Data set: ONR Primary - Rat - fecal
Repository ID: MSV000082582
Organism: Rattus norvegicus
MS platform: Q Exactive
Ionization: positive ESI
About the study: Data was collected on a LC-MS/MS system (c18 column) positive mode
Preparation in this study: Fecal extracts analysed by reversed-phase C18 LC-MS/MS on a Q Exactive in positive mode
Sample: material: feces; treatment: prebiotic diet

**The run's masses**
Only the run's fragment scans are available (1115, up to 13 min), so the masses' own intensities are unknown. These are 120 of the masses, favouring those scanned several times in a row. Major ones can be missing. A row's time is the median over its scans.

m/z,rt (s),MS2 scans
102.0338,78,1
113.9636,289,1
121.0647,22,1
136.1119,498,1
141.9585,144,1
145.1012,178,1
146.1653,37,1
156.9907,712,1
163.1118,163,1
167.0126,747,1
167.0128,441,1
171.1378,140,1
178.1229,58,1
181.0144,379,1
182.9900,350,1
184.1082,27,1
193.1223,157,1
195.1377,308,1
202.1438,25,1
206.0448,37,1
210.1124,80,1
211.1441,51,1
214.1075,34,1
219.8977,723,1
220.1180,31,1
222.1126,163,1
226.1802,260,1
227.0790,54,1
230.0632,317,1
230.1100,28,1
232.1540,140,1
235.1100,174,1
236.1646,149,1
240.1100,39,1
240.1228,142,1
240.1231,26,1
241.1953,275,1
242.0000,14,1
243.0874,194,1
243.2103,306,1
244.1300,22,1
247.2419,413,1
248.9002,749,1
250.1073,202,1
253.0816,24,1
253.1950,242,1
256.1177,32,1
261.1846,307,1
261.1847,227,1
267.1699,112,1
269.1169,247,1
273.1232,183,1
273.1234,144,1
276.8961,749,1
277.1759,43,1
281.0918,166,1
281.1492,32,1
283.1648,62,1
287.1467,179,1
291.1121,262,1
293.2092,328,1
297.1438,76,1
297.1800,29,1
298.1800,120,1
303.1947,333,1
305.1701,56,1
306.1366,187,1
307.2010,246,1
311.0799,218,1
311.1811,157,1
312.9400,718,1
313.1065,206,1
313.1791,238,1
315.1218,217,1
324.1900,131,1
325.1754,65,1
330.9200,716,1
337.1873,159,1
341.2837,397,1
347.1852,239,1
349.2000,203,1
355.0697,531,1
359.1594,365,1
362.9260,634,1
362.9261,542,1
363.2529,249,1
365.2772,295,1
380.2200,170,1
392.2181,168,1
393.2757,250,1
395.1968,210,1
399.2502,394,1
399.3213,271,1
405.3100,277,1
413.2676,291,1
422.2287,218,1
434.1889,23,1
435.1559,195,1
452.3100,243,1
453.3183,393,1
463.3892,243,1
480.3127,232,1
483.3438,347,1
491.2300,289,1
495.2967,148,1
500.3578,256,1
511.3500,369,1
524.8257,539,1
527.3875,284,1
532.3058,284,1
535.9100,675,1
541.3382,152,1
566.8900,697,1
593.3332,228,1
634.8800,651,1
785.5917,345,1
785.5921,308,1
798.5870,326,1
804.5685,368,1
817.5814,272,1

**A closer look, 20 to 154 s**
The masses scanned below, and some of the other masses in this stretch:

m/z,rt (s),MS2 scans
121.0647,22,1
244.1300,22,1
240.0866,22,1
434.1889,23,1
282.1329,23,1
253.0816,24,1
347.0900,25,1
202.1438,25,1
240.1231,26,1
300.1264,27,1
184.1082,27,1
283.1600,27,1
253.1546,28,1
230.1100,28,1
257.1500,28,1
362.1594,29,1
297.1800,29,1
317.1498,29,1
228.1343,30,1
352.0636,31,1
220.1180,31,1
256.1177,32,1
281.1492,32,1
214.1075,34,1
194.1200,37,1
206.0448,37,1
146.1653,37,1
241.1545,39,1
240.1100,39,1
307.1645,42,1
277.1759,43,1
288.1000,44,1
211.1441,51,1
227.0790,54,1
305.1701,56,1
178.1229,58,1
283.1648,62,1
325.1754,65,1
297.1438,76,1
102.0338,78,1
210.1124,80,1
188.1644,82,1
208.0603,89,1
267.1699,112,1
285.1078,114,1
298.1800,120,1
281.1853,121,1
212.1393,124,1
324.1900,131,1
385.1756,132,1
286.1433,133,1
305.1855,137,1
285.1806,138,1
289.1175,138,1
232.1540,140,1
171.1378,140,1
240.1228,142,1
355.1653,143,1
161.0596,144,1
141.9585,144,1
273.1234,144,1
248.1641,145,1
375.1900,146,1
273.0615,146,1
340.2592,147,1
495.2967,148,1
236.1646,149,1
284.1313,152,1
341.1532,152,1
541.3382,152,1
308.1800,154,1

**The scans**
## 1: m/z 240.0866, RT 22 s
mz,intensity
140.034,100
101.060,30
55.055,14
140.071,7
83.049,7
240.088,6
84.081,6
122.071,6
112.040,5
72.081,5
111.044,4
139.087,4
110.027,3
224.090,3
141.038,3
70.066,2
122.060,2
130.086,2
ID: Fragments: 140.034 C6H6NO3+, 101.060 C5H9O2+. Likely formula C11H13NO5 ([M+H]+, ion C11H14NO5+). Class: Pyridines and derivatives.

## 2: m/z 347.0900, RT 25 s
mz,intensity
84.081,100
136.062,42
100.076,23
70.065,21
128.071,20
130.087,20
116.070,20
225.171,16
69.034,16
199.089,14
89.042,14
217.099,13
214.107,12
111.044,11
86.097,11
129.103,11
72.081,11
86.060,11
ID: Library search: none. Formula: undetermined. Small ions: 136.062 C5H6N5+, 128.071 C6H10NO2+, 100.076 C5H10NO+, 84.081 C5H10N+, 70.065 C4H8N+. Often a marker: 136.062 (protonated adenine), 84.081 (lysine or pipecolate immonium), 70.065 (proline immonium); isomers are possible.

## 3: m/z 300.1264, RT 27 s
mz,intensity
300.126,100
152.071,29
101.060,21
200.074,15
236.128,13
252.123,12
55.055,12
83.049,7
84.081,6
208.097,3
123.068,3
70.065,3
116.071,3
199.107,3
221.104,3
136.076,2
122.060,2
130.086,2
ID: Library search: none. Tentative formulas, best first: C14H22NO4S+, score 0.85. If right, neutral C14H21NO4S, [M+H]+. Assuming C14H22NO4S+: fragment formulas: 152.071 C8H10NO2+, 101.060 C5H9O2+. Neutral losses: CH4S to 252.123.

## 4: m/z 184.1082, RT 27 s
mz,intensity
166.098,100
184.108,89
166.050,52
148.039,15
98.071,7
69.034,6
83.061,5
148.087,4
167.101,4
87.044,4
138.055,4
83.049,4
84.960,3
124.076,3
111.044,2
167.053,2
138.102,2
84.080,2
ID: Fragment formulas: 166.098 C8H12N3O+, 98.071 C4H8N3+, 69.034 C4H5O+. Likely formula C8H13N3O2 ([M+H]+, ion C8H14N3O2+).

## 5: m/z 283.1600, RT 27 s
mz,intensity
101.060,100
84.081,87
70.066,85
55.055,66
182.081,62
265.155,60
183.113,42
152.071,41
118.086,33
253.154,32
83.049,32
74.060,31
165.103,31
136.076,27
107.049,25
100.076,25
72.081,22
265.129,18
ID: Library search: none. Formula: undetermined. Small ions: 118.086 C5H12NO2+, 84.081 C5H10N+, 83.049 C5H7O+, 70.066 C4H8N+, 55.055 C4H7+. Often a marker: 84.081 (lysine or pipecolate immonium), 70.066 (proline immonium); isomers are possible.

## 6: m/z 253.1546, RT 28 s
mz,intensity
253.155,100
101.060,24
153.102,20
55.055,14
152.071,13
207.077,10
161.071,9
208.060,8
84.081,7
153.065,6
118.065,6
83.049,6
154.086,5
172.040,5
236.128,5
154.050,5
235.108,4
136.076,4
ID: Tentative composition C13H21N2O3+. This scan alone may not settle the call.

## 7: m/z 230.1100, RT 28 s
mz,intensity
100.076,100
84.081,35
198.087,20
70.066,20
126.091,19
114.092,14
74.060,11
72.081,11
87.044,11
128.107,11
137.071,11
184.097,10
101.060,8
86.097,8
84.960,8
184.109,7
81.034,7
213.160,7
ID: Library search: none. Formula: undetermined. Small ions: 100.076 C5H10NO+, 87.044 C4H7O2+, 74.060 C3H8NO+, 72.081 C4H10N+, 70.066 C4H8N+. Often a marker: 70.066 (proline immonium); isomers are possible.

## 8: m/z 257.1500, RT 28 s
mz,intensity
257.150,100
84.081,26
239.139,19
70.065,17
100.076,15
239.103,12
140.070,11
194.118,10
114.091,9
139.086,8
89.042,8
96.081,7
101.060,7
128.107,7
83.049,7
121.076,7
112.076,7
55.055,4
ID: Tentative composition C12H21N2O4+.

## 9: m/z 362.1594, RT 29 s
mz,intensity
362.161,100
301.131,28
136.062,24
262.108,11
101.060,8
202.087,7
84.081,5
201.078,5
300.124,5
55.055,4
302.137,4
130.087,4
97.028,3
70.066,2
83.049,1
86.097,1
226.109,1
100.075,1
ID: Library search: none. Formula: undetermined. Small ions: 136.062 C5H6N5+, 130.087 C6H12NO2+, 101.060 C5H9O2+, 84.081 C5H10N+, 55.055 C4H7+. Often a marker: 136.062 (protonated adenine), 84.081 (lysine or pipecolate immonium); isomers are possible.

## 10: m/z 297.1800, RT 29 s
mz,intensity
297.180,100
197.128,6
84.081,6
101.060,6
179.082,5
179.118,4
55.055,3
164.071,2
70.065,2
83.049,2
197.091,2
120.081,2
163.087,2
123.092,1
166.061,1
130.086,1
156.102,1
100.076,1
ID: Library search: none. Tentative formulas, best first: C15H25N2O4+, score 0.88. If right, neutral C15H24N2O4, [M+H]+. Assuming C15H25N2O4+: fragments: 197.128 C10H17N2O2+, 84.081 C5H10N+.

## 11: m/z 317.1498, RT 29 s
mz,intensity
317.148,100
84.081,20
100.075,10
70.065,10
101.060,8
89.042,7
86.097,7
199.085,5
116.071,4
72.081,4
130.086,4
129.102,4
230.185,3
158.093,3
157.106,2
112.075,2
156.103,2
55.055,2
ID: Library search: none. Formula: undetermined. Small ions: 116.071 C5H10NO2+, 101.060 C5H9O2+, 86.097 C5H12N+, 84.081 C5H10N+, 70.065 C4H8N+. Often a marker: 86.097 (leucine or isoleucine immonium), 84.081 (lysine or pipecolate immonium), 70.065 (proline immonium); isomers are possible.

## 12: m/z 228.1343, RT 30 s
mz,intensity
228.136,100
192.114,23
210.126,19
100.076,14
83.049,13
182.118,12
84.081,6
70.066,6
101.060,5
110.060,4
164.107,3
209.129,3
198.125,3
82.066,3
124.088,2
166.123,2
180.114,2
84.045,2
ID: The ion is C10H18N3O3+. Another ion of the same compound would help confirm this.

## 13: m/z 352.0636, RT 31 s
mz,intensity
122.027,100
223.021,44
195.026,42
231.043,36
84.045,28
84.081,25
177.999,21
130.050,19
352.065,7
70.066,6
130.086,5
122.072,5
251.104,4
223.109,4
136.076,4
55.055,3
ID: Peaks explained: 223.021 C6H11N2O3S2+, 122.027 C3H8NO2S+. The ion is C11H18N3O6S2+. Class: Carboxylic acids and derivatives.
Structure candidates, most likely first: NC(CCC(=O)NC(CSSCC(N)C(=O)O)C(=O)O)C(=O)O as [M+H-H2O]+, p=0.18 | NC(CCC(=O)NC1CSSCC(C(=O)O)NC1=O)C(=O)O as [M+H]+, p=0.08 | something else, p=0.74

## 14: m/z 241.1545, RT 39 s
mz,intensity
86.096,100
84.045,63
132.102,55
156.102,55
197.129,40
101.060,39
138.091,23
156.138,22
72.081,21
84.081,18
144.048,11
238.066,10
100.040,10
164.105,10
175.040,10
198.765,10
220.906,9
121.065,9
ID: Assigned ions: 156.102 C8H14NO2+, 132.102 C6H14NO2+, 86.096 C5H12N+, 84.045 C4H6NO+. The ion is C12H21N2O3+. Class: Carboxylic acids and derivatives.

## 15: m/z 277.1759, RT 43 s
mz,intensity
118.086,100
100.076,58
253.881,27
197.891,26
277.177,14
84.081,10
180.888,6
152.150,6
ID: Fragment formulas: 118.086 C5H12NO2+, 100.076 C5H10NO+, 84.081 C5H10N+. Likely formula C12H24N2O5 ([M+H]+, ion C12H25N2O5+). Class: Carboxylic acids and derivatives.

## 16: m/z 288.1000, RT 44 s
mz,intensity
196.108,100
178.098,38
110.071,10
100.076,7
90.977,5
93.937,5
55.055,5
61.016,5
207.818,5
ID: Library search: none. Formula: undetermined. Small ions: 110.071 C5H8N3+, 100.076 C5H10NO+, 55.055 C4H7+.

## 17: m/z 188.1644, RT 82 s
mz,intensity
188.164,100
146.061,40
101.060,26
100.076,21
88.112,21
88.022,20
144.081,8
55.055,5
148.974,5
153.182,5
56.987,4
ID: Tentative composition C10H22NO2+. This spectrum alone may not be enough to confirm it.

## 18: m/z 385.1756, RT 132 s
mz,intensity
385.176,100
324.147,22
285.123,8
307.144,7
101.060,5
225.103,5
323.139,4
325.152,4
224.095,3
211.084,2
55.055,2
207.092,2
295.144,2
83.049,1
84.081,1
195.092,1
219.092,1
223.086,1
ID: Assigned product ions: 307.144 C19H19N2O2+, 285.123 C16H17N2O3+, 101.060 C5H9O2+. Ion C21H25N2O5+; neutral C21H24N2O5, RDBE 11; structure open.

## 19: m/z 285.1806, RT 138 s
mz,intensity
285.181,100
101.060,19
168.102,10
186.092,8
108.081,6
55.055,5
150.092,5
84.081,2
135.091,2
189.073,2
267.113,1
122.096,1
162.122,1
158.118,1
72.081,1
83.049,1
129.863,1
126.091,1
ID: Assigned ions: 186.092 C12H12NO+, 168.102 C9H14NO2+, 108.081 C7H10N+, 101.060 C5H9O2+. Tentative composition C14H25N2O4+.
Structure candidates for C14H24N2O4 [M+H]+, most likely first: O=C(O)CCCCN=CCCC=NCCCCC(=O)O (in silico), p=0.13 | something else, p=0.87

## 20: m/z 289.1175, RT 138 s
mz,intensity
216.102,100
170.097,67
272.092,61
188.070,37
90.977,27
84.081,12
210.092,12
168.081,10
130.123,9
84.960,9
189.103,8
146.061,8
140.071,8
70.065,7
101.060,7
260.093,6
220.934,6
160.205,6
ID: Fragments: 272.092 C15H14NO4+, 216.102 C13H14NO2+, 170.097 C12H12N+. Likely formula C15H16N2O4 ([M+H]+, ion C15H17N2O4+).
Structure candidates for C15H16N2O4 [M+H]+, most likely first: O=C(O)CCC1NC(C(=O)O)Cc2c1[nH]c1ccccc21, p=0.26 | something else, p=0.74

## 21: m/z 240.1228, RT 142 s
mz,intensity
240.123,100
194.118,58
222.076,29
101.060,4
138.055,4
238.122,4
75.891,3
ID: Fragment formulas: 194.118 C11H16NO2+, 138.055 C7H8NO2+, 101.060 C5H9O2+. Tentative composition C12H18NO4+.
Structure candidates for C12H17NO4 [M+H]+, most likely first: CCC(C(=O)O)N1C(=O)C2CCCCC2C1=O, p=0.22 | something else, p=0.78

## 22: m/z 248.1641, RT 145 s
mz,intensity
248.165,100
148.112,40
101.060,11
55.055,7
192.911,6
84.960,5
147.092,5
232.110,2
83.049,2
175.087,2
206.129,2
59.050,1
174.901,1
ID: Fragment formulas: 148.112 C10H14N+, 101.060 C5H9O2+, 83.049 C5H7O+, 55.055 C4H7+. The ion is C15H22NO2+.

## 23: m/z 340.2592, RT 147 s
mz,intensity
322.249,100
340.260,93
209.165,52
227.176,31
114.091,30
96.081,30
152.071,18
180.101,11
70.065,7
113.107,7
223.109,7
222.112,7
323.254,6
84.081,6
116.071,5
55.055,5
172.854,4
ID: Fragment formulas: 322.249 C18H32N3O2+, 209.165 C12H21N2O+. The ion is C18H34N3O3+.

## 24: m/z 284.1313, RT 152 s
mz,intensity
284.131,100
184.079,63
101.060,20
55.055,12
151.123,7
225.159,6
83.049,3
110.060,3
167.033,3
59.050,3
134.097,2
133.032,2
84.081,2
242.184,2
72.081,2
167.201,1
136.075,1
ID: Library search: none. Tentative formulas, best first: C14H22NO3S+, score 0.86. If right, neutral C14H21NO3S, [M+H]+. Assuming C14H22NO3S+: assigned product ions: 184.079 C9H14NOS+, 101.060 C5H9O2+, 55.055 C4H7+.

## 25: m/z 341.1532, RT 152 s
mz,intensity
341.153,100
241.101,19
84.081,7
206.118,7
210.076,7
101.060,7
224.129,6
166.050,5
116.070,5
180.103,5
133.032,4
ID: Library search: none. Tentative formulas, best first: C16H25N2O4S+, score 0.27. Small ions: 116.070 C5H10NO2+, 101.060 C5H9O2+, 84.081 C5H10N+. Often a marker: 84.081 (lysine or pipecolate immonium); isomers are possible.

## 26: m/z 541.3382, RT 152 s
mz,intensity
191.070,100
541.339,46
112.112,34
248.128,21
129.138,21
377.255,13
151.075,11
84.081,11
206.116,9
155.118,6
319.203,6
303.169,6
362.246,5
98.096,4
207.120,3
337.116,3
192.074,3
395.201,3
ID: Fragment formulas: 248.128 C14H18NO3+, 191.070 C11H11O3+, 129.138 C7H17N2+, 112.112 C7H14N+. Likely formula C30H44N4O5 ([M+H]+, ion C30H45N4O5+).

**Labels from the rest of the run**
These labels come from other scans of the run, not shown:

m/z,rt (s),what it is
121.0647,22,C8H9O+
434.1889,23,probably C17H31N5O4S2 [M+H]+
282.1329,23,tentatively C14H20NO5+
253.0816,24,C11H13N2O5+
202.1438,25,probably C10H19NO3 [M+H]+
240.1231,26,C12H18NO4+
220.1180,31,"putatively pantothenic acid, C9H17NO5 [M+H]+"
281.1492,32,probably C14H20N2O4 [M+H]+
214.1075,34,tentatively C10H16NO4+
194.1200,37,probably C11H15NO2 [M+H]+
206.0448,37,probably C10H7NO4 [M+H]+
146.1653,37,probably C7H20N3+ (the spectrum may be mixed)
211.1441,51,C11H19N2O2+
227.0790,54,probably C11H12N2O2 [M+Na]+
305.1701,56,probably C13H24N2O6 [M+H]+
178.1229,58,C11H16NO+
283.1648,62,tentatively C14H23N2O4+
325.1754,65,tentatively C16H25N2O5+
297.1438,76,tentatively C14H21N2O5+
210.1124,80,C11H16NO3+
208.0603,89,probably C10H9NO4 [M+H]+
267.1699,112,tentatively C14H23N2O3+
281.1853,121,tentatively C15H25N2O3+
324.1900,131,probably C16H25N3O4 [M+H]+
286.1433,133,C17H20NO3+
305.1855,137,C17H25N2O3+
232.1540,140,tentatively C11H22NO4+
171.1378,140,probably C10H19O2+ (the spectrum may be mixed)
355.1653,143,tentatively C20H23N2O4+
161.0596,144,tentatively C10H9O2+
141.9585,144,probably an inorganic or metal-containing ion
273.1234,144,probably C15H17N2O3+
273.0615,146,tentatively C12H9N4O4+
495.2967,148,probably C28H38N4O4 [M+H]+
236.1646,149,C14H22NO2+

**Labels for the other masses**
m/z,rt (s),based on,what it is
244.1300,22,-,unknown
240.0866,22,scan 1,probably C11H13NO5 [M+H]+
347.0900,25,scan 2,unknown
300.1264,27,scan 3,unknown
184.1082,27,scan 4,probably C8H13N3O2 [M+H]+
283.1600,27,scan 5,unknown
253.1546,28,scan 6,tentatively C13H21N2O3+
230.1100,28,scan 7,unknown
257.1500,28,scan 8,tentatively C12H21N2O4+
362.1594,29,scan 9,unknown
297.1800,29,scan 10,unknown
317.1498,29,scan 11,unknown
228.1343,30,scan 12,probably C10H18N3O3+
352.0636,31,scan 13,C11H18N3O6S2+
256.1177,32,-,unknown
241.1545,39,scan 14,C12H21N2O3+
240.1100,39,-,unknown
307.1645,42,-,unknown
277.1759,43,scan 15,probably C12H24N2O5 [M+H]+
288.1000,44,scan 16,unknown
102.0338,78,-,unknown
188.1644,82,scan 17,tentatively C10H22NO2+
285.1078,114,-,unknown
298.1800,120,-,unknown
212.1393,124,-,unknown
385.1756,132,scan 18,C21H25N2O5+
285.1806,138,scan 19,tentatively C14H25N2O4+
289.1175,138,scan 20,probably C15H16N2O4 [M+H]+
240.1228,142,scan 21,tentatively C12H18NO4+
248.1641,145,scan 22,C15H22NO2+
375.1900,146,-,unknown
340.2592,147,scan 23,C18H34N3O3+
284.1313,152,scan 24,unknown
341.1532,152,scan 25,unknown
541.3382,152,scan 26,probably C30H44N4O5 [M+H]+
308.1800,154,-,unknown